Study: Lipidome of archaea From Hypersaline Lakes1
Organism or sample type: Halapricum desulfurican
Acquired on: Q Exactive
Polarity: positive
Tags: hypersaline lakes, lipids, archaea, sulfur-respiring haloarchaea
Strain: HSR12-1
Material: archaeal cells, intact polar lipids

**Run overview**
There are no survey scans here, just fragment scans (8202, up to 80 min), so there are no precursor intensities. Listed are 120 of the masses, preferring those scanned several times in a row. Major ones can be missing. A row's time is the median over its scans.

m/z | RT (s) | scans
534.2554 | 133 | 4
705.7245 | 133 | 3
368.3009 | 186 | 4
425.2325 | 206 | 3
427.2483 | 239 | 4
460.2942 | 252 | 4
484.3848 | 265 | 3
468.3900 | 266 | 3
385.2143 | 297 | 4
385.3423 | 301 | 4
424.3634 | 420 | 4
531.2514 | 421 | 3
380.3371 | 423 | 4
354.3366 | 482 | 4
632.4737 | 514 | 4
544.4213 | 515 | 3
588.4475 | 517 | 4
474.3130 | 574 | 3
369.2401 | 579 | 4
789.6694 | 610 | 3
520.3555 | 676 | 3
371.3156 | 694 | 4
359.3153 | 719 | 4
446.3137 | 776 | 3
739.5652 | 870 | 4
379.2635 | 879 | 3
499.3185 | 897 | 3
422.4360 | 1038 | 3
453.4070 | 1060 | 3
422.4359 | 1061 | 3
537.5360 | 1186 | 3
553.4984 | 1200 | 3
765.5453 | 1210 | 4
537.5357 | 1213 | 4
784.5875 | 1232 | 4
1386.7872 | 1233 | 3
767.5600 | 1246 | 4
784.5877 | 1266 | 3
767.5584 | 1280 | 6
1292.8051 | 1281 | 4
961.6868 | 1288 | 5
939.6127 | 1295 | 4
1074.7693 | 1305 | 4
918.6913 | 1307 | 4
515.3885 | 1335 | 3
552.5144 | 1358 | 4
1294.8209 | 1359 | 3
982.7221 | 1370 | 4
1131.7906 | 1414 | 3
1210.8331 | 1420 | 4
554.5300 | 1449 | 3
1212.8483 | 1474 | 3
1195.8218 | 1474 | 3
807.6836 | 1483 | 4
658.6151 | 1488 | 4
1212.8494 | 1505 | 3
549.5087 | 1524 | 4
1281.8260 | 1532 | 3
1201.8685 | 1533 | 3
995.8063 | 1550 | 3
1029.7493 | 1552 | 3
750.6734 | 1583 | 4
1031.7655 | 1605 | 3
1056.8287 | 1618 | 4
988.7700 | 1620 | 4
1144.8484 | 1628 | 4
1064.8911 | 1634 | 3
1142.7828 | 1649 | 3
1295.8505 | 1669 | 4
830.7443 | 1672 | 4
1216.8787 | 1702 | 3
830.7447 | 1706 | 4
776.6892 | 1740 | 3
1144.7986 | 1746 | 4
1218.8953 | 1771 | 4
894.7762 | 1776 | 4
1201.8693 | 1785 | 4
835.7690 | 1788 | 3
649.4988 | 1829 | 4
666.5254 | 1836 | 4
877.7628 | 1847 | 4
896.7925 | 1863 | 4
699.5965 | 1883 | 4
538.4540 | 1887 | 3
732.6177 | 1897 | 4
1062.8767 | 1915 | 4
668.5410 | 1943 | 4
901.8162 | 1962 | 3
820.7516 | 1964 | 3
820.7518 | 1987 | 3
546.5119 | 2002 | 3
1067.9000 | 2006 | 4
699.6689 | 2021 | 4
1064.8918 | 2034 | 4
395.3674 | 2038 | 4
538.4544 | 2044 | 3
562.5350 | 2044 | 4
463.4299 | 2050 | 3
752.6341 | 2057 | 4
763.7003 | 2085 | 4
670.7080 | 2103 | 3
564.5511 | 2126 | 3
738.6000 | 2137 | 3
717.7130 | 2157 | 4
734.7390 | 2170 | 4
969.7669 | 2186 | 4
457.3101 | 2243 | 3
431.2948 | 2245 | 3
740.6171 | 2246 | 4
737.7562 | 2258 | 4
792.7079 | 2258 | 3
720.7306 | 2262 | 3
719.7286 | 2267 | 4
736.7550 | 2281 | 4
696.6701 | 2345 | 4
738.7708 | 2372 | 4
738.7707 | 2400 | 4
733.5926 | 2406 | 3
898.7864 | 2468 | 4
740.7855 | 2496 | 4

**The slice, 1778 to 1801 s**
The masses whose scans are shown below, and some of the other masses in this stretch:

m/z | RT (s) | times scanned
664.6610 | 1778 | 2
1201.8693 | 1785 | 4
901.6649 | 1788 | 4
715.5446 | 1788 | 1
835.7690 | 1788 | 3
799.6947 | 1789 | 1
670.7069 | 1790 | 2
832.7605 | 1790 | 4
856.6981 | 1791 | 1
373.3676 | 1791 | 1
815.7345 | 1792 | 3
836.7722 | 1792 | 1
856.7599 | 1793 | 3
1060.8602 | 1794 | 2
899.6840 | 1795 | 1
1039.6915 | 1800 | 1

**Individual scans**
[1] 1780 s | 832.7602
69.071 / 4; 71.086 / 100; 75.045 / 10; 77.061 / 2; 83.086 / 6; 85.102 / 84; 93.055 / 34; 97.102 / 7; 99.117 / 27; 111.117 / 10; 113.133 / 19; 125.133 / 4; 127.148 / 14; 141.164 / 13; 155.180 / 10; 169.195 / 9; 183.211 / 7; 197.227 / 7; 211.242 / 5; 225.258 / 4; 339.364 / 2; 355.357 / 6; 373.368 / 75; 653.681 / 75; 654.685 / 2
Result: [M+NH4]+ of C49H98O8; a weak lead is CC(C)CCCC(C)CCCC(C)CCCC(C)CCOCC(COC1OC(CO)C(O)C(O)C1O)OCCC(C)CCCC(C)CCCC(C)CCCC(C)C or something close to it.
Possible structures for C49H98O8 [M+NH4]+ (probability):
- CC(C)CCCC(C)CCCC(C)CCCC(C)CCOCC(COC1OC(CO)C(O)C(O)C1O)OCCC(C)CCCC(C)CCCC(C)CCCC(C)C, p=35%
- CC(C)CCCC(C)CCCC(C)CCCC(C)CCOCC(COC1OC(C(O)CO)C(O)C1O)OCCC(C)CCCC(C)CCCC(C)CCCC(C)C, p=19%
- CC(C)CCCC(C)CCCC(C)CCCC(C)CCOCC(COCCC(C)CCCC(C)CCCC(C)CCCC(C)C)OC1OC(CO)C(O)C(O)C1O, p=9%
- something else, p=37%
Peak formulas, by exact mass:
- 71.086 C5H11+
- 75.045 C3H7O2+
- 83.086 C6H11+
- 85.102 C6H13+
- 93.055 C3H9O3+
- 97.102 C7H13+
- 99.117 C7H15+
- 111.117 C8H15+
- 113.133 C8H17+
- 125.133 C9H17+
- 127.148 C9H19+
- 141.164 C10H21+
- 155.180 C11H23+
- 169.195 C12H25+
- 183.211 C13H27+
- 197.227 C14H29+
- 211.242 C15H31+

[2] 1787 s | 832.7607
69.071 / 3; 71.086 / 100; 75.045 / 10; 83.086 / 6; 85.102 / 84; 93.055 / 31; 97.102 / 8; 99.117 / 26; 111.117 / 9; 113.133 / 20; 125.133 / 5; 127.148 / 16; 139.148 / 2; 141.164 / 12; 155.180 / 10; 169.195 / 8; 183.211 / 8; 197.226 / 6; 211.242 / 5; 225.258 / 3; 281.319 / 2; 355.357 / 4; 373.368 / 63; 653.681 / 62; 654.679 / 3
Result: [M+NH4]+ of C49H98O8; a weak lead is CC(C)CCCC(C)CCCC(C)CCCC(C)CCOCC(COC1OC(CO)C(O)C(O)C1O)OCCC(C)CCCC(C)CCCC(C)CCCC(C)C or something close to it.
Possible structures for C49H98O8 [M+NH4]+ (probability):
- CC(C)CCCC(C)CCCC(C)CCCC(C)CCOCC(COC1OC(CO)C(O)C(O)C1O)OCCC(C)CCCC(C)CCCC(C)CCCC(C)C, p=35%
- CC(C)CCCC(C)CCCC(C)CCCC(C)CCOCC(COC1OC(C(O)CO)C(O)C1O)OCCC(C)CCCC(C)CCCC(C)CCCC(C)C, p=19%
- CC(C)CCCC(C)CCCC(C)CCCC(C)CCOCC(COCCC(C)CCCC(C)CCCC(C)CCCC(C)C)OC1OC(CO)C(O)C(O)C1O, p=9%
- something else, p=37%
Peak formulas, by exact mass:
- 71.086 C5H11+
- 75.045 C3H7O2+
- 83.086 C6H11+
- 85.102 C6H13+
- 93.055 C3H9O3+
- 97.102 C7H13+
- 99.117 C7H15+
- 111.117 C8H15+
- 113.133 C8H17+
- 125.133 C9H17+
- 127.148 C9H19+
- 141.164 C10H21+
- 155.180 C11H23+
- 169.195 C12H25+
- 183.211 C13H27+
- 197.226 C14H29+

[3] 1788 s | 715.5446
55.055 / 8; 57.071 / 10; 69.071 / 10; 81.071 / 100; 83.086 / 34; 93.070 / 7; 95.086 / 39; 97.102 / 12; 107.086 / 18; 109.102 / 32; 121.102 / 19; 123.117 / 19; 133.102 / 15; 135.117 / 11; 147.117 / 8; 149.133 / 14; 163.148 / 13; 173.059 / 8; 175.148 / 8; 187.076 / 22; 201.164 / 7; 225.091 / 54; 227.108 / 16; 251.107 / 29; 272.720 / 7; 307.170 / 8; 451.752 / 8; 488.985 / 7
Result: Tentative composition C51H71O2+.
Peak formulas, by exact mass:
- 55.055 C4H7+
- 57.071 C4H9+
- 69.071 C5H9+
- 81.071 C6H9+
- 83.086 C6H11+
- 93.070 C7H9+
- 95.086 C7H11+
- 97.102 C7H13+
- 107.086 C8H11+
- 109.102 C8H13+
- 121.102 C9H13+
- 123.117 C9H15+
- 133.102 C10H13+
- 135.117 C10H15+
- 147.117 C11H15+
- 149.133 C11H17+
- 163.148 C12H19+
- 175.148 C13H19+
- 187.076 C12H11O2+
- 227.108 C15H15O2+
- 251.107 C17H15O2+
- 307.170 C21H23O2+

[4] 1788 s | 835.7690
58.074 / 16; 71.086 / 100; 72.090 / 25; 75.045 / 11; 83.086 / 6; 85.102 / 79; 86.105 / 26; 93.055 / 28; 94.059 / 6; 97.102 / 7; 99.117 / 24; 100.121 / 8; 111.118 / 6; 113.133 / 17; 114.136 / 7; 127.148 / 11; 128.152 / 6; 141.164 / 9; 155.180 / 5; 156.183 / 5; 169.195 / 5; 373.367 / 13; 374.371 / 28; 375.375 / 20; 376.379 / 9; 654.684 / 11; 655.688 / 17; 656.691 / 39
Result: By mass alone: 169.195 C12H25+, 141.164 C10H21+, 127.148 C9H19+, 113.133 C8H17+, 111.118 C8H15+, 99.117 C7H15+, 97.102 C7H13+, 93.055 C3H9O3+, 85.102 C6H13+, 83.086 C6H11+, 75.045 C3H7O2+. No confident formula. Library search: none.

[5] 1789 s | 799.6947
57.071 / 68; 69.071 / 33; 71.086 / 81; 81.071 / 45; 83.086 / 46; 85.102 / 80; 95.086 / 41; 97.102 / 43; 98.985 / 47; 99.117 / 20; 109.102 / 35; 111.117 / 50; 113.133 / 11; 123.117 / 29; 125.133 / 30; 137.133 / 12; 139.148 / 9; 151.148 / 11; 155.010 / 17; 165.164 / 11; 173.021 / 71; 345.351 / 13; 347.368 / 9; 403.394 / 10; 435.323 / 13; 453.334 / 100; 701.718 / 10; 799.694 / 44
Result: By mass alone: 165.164 C12H21+, 151.148 C11H19+, 139.148 C10H19+, 137.133 C10H17+, 125.133 C9H17+, 123.117 C9H15+, 113.133 C8H17+, 111.117 C8H15+, 109.102 C8H13+, 99.117 C7H15+, 97.102 C7H13+, 95.086 C7H11+, 85.102 C6H13+, 83.086 C6H11+, 81.071 C6H9+, 69.071 C5H9+. No confident formula. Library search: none.

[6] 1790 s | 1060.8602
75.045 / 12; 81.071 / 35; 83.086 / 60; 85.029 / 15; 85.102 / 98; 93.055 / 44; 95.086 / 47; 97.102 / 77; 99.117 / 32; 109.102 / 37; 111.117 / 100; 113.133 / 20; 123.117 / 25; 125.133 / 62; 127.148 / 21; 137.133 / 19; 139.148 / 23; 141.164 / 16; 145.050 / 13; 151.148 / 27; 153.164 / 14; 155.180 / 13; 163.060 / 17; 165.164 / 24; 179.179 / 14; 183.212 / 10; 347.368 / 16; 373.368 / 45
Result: Tentative composition C60H118NO13+.
Peak formulas, by exact mass:
- 75.045 C3H7O2+
- 81.071 C6H9+
- 83.086 C6H11+
- 85.029 C4H5O2+
- 85.102 C6H13+
- 93.055 C3H9O3+
- 95.086 C7H11+
- 97.102 C7H13+
- 99.117 C7H15+
- 109.102 C8H13+
- 111.117 C8H15+
- 113.133 C8H17+
- 123.117 C9H15+
- 125.133 C9H17+
- 127.148 C9H19+
- 137.133 C10H17+
- 139.148 C10H19+
- 141.164 C10H21+
- 145.050 C6H9O4+
- 151.148 C11H19+
- 153.164 C11H21+
- 155.180 C11H23+
- 163.060 C6H11O5+
- 165.164 C12H21+
- 179.179 C13H23+
- 183.212 C13H27+
- 347.368 C25H47+

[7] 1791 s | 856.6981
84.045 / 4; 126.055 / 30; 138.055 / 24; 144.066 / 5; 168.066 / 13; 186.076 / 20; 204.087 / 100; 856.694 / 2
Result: By mass alone: 138.055 C7H8NO2+, 126.055 C6H8NO2+. No confident formula. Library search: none.

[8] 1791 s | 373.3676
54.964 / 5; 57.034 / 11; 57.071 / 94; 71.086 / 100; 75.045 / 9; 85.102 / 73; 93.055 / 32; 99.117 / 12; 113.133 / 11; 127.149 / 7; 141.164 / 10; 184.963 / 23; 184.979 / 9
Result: Ion C23H49O3+, likely [M+H]+ of C23H48O3; structure open.
Peak formulas, by exact mass:
- 57.034 C3H5O+
- 57.071 C4H9+
- 71.086 C5H11+
- 75.045 C3H7O2+
- 85.102 C6H13+
- 93.055 C3H9O3+
- 99.117 C7H15+
- 113.133 C8H17+
- 127.149 C9H19+
- 141.164 C10H21+

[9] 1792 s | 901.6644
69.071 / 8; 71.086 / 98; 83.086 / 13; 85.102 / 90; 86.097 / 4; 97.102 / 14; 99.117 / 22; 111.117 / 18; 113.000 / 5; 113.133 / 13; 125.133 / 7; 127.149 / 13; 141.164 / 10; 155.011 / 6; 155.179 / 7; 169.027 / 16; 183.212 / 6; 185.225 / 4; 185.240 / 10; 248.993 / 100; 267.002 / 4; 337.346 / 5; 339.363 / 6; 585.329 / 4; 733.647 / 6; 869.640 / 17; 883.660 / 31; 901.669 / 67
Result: Tentative composition C47H99O11P2+.
Peak formulas, by exact mass:
- 69.071 C5H9+
- 71.086 C5H11+
- 83.086 C6H11+
- 85.102 C6H13+
- 97.102 C7H13+
- 99.117 C7H15+
- 111.117 C8H15+
- 113.000 CH6O4P+
- 113.133 C8H17+
- 125.133 C9H17+
- 127.149 C9H19+
- 141.164 C10H21+
- 155.011 C3H8O5P+
- 155.179 C11H23+
- 169.027 C4H10O5P+
- 183.212 C13H27+
- 339.363 C23H47O+
- 883.660 C47H97O10P2+ (H2O lost)
- 901.669 precursor

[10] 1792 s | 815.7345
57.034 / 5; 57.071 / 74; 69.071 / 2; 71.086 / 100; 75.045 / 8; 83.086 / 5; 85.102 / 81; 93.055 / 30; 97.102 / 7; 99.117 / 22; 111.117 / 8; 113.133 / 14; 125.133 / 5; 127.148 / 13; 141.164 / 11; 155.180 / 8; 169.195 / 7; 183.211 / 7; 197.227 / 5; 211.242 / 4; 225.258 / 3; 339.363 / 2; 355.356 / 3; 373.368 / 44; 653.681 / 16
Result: Ion formula C49H99O8+; adduct and structure open. Another ion of the same compound would help confirm this.
Peak formulas, by exact mass:
- 57.034 C3H5O+
- 57.071 C4H9+
- 71.086 C5H11+
- 75.045 C3H7O2+
- 83.086 C6H11+
- 85.102 C6H13+
- 93.055 C3H9O3+
- 97.102 C7H13+
- 99.117 C7H15+
- 111.117 C8H15+
- 113.133 C8H17+
- 125.133 C9H17+
- 127.148 C9H19+
- 141.164 C10H21+
- 155.180 C11H23+
- 169.195 C12H25+
- 183.211 C13H27+
- 197.227 C14H29+
- 211.242 C15H31+

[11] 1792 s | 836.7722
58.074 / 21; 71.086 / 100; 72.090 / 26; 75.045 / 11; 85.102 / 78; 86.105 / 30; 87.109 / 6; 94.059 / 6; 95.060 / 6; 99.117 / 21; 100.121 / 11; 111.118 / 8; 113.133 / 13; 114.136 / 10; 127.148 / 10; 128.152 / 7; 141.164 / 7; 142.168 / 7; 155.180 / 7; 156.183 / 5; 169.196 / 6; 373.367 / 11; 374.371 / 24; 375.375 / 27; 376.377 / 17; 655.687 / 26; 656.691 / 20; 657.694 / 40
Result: Tentative composition C52H102NO6+.
Peak formulas, by exact mass:
- 71.086 C5H11+
- 75.045 C3H7O2+
- 85.102 C6H13+
- 99.117 C7H15+
- 111.118 C8H15+
- 113.133 C8H17+
- 127.148 C9H19+
- 141.164 C10H21+
- 155.180 C11H23+
- 169.196 C12H25+
- 657.694 C46H89O+ (C6H13NO5 lost)

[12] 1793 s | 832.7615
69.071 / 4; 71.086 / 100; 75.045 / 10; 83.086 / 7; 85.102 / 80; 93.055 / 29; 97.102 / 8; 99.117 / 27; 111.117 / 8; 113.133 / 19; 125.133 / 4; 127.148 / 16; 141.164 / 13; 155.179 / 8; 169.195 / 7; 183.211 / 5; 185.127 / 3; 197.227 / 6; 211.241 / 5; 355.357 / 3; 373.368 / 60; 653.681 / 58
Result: [M+NH4]+ of C49H98O8; a weak lead is CC(C)CCCC(C)CCCC(C)CCCC(C)CCOCC(COC1OC(CO)C(O)C(O)C1O)OCCC(C)CCCC(C)CCCC(C)CCCC(C)C or something close to it.
Possible structures for C49H98O8 [M+NH4]+ (probability):
- CC(C)CCCC(C)CCCC(C)CCCC(C)CCOCC(COC1OC(CO)C(O)C(O)C1O)OCCC(C)CCCC(C)CCCC(C)CCCC(C)C, p=35%
- CC(C)CCCC(C)CCCC(C)CCCC(C)CCOCC(COC1OC(C(O)CO)C(O)C1O)OCCC(C)CCCC(C)CCCC(C)CCCC(C)C, p=19%
- CC(C)CCCC(C)CCCC(C)CCCC(C)CCOCC(COCCC(C)CCCC(C)CCCC(C)CCCC(C)C)OC1OC(CO)C(O)C(O)C1O, p=9%
- something else, p=37%
Peak formulas, by exact mass:
- 69.071 C5H9+
- 71.086 C5H11+
- 75.045 C3H7O2+
- 83.086 C6H11+
- 85.102 C6H13+
- 93.055 C3H9O3+
- 97.102 C7H13+
- 99.117 C7H15+
- 111.117 C8H15+
- 113.133 C8H17+
- 127.148 C9H19+
- 141.164 C10H21+
- 155.179 C11H23+
- 169.195 C12H25+
- 183.211 C13H27+
- 197.227 C14H29+

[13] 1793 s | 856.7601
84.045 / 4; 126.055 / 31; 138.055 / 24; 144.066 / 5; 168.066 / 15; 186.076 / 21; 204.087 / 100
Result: By mass alone: 138.055 C7H8NO2+, 126.055 C6H8NO2+. No confident formula. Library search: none.

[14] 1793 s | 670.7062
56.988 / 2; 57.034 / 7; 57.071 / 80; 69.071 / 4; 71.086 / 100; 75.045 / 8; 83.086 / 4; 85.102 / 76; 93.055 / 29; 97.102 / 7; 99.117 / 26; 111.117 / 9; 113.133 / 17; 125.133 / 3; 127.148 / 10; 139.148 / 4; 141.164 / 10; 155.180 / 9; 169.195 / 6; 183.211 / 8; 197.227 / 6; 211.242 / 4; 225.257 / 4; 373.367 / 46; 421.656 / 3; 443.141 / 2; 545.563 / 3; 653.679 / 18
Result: [M+NH4]+ of C43H88O3; a weak lead is Archaeol, CC(C)CCCC(C)CCCC(C)CCCC(C)CCOCC(CO)OCCC(C)CCCC(C)CCCC(C)CCCC(C)C or something close to it. Class: Prenol lipids.
Possible structures for C43H88O3 [M+NH4]+ (probability):
- Archaeol, CC(C)CCCC(C)CCCC(C)CCCC(C)CCOCC(CO)OCCC(C)CCCC(C)CCCC(C)CCCC(C)C, p=22%
- something else, p=78%
Peak formulas, by exact mass:
- 57.034 C3H5O+
- 57.071 C4H9+
- 71.086 C5H11+
- 75.045 C3H7O2+
- 83.086 C6H11+
- 85.102 C6H13+
- 93.055 C3H9O3+
- 97.102 C7H13+
- 99.117 C7H15+
- 111.117 C8H15+
- 113.133 C8H17+
- 127.148 C9H19+
- 141.164 C10H21+
- 155.180 C11H23+
- 169.195 C12H25+
- 183.211 C13H27+
- 197.227 C14H29+
- 211.242 C15H31+

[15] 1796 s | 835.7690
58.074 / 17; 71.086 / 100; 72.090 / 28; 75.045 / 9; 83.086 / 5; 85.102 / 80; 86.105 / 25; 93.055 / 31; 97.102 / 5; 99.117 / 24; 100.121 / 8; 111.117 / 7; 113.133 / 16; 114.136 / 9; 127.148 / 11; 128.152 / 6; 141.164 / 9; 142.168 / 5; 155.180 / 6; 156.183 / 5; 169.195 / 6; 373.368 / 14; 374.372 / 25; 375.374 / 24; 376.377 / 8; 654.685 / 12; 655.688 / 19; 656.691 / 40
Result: By mass alone: 155.180 C11H23+, 127.148 C9H19+, 113.133 C8H17+, 111.117 C8H15+, 99.117 C7H15+, 93.055 C3H9O3+, 85.102 C6H13+, 83.086 C6H11+, 71.086 C5H11+. No confident formula. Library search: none.

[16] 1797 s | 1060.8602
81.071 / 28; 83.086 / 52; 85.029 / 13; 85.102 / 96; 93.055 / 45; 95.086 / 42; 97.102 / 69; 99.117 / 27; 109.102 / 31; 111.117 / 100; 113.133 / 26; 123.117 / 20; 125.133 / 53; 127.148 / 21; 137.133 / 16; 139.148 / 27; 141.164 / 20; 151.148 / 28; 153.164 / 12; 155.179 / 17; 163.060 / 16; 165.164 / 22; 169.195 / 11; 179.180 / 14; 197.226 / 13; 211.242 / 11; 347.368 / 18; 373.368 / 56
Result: Tentative composition C60H118NO13+.
Peak formulas, by exact mass:
- 81.071 C6H9+
- 83.086 C6H11+
- 85.029 C4H5O2+
- 85.102 C6H13+
- 93.055 C3H9O3+
- 95.086 C7H11+
- 97.102 C7H13+
- 99.117 C7H15+
- 109.102 C8H13+
- 111.117 C8H15+
- 113.133 C8H17+
- 123.117 C9H15+
- 125.133 C9H17+
- 127.148 C9H19+
- 137.133 C10H17+
- 139.148 C10H19+
- 141.164 C10H21+
- 151.148 C11H19+
- 153.164 C11H21+
- 155.179 C11H23+
- 163.060 C6H11O5+
- 165.164 C12H21+
- 169.195 C12H25+
- 179.180 C13H23+

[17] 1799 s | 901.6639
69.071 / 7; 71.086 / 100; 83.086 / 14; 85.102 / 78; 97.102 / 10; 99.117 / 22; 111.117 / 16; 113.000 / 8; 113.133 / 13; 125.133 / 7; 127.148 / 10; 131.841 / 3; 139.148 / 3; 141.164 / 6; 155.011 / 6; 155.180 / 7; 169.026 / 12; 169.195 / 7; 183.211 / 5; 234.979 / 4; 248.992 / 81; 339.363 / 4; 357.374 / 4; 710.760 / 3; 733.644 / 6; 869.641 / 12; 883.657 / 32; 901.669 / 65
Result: [M+H]+ of C47H98O11P2; a weak lead is PGP-Me, COP(=O)(O)OCC(O)COP(=O)(O)OCC(COCCC(C)CCCC(C)CCCC(C)CCCC(C)C)OCCC(C)CCCC(C)CCCC(C)CCCC(C)C or something close to it.
Peak formulas, by exact mass:
- 69.071 C5H9+
- 71.086 C5H11+
- 83.086 C6H11+
- 85.102 C6H13+
- 97.102 C7H13+
- 99.117 C7H15+
- 111.117 C8H15+
- 113.000 CH6O4P+
- 113.133 C8H17+
- 125.133 C9H17+
- 127.148 C9H19+
- 141.164 C10H21+
- 155.011 C3H8O5P+
- 155.180 C11H23+
- 169.026 C4H10O5P+
- 169.195 C12H25+
- 183.211 C13H27+
- 339.363 C23H47O+
- 733.644 C43H91O4P2+ (C4H8O7 lost)
- 869.641 C46H95O10P2+ (CH4O lost)
- 883.657 C47H97O10P2+ (H2O lost)
- 901.669 precursor

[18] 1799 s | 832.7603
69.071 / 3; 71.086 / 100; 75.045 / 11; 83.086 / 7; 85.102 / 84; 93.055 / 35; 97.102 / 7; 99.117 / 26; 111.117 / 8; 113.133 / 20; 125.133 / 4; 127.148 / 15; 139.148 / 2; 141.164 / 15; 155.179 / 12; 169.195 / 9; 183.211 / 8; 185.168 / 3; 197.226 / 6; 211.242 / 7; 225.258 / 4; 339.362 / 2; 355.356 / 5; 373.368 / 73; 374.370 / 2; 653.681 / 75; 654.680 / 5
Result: [M+NH4]+ of C49H98O8; a weak lead is CC(C)CCCC(C)CCCC(C)CCCC(C)CCOCC(COC1OC(CO)C(O)C(O)C1O)OCCC(C)CCCC(C)CCCC(C)CCCC(C)C or something close to it.
Possible structures for C49H98O8 [M+NH4]+ (probability):
- CC(C)CCCC(C)CCCC(C)CCCC(C)CCOCC(COC1OC(CO)C(O)C(O)C1O)OCCC(C)CCCC(C)CCCC(C)CCCC(C)C, p=35%
- CC(C)CCCC(C)CCCC(C)CCCC(C)CCOCC(COC1OC(C(O)CO)C(O)C1O)OCCC(C)CCCC(C)CCCC(C)CCCC(C)C, p=19%
- CC(C)CCCC(C)CCCC(C)CCCC(C)CCOCC(COCCC(C)CCCC(C)CCCC(C)CCCC(C)C)OC1OC(CO)C(O)C(O)C1O, p=9%
- something else, p=37%
Peak formulas, by exact mass:
- 71.086 C5H11+
- 75.045 C3H7O2+
- 83.086 C6H11+
- 85.102 C6H13+
- 93.055 C3H9O3+
- 97.102 C7H13+
- 99.117 C7H15+
- 111.117 C8H15+
- 113.133 C8H17+
- 127.148 C9H19+
- 141.164 C10H21+
- 155.179 C11H23+
- 183.211 C13H27+
- 211.242 C15H31+
- 225.258 C16H33+
- 654.680 C42H88NO3+ (C7H14O5 lost)

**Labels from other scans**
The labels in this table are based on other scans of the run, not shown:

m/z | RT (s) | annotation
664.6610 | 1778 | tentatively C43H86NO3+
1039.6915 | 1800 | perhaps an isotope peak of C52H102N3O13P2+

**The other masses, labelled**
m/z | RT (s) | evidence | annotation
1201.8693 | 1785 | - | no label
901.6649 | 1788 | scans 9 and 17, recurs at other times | tentatively PGP-Me or an isomer, C47H98O11P2 [M+H]+ (perhaps background, or a peak's tail)
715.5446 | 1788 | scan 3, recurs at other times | tentatively C51H71O2+ (perhaps background, or a peak's tail)
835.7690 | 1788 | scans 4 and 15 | no label
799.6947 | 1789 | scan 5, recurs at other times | no label (perhaps background, or a peak's tail)
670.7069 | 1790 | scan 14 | tentatively Archaeol or an isomer, C43H88O3 [M+NH4]+
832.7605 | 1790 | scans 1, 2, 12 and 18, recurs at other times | tentatively CC(C)CCCC(C)CCCC(C)CCCC(C)CCOCC(COC1OC(CO)C(O)C(O)C1O)OCCC(C)CCCC(C)CCCC(C)CCCC(C)C or an isomer, C49H98O8 [M+NH4]+ (perhaps background, or a peak's tail)
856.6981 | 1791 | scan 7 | no label
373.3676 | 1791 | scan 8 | probably C23H48O3 [M+H]+
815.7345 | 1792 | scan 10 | probably C49H99O8+
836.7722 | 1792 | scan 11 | tentatively C52H102NO6+
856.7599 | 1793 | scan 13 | no label
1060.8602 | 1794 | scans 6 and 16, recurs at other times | tentatively C60H118NO13+ (perhaps background, or a peak's tail)
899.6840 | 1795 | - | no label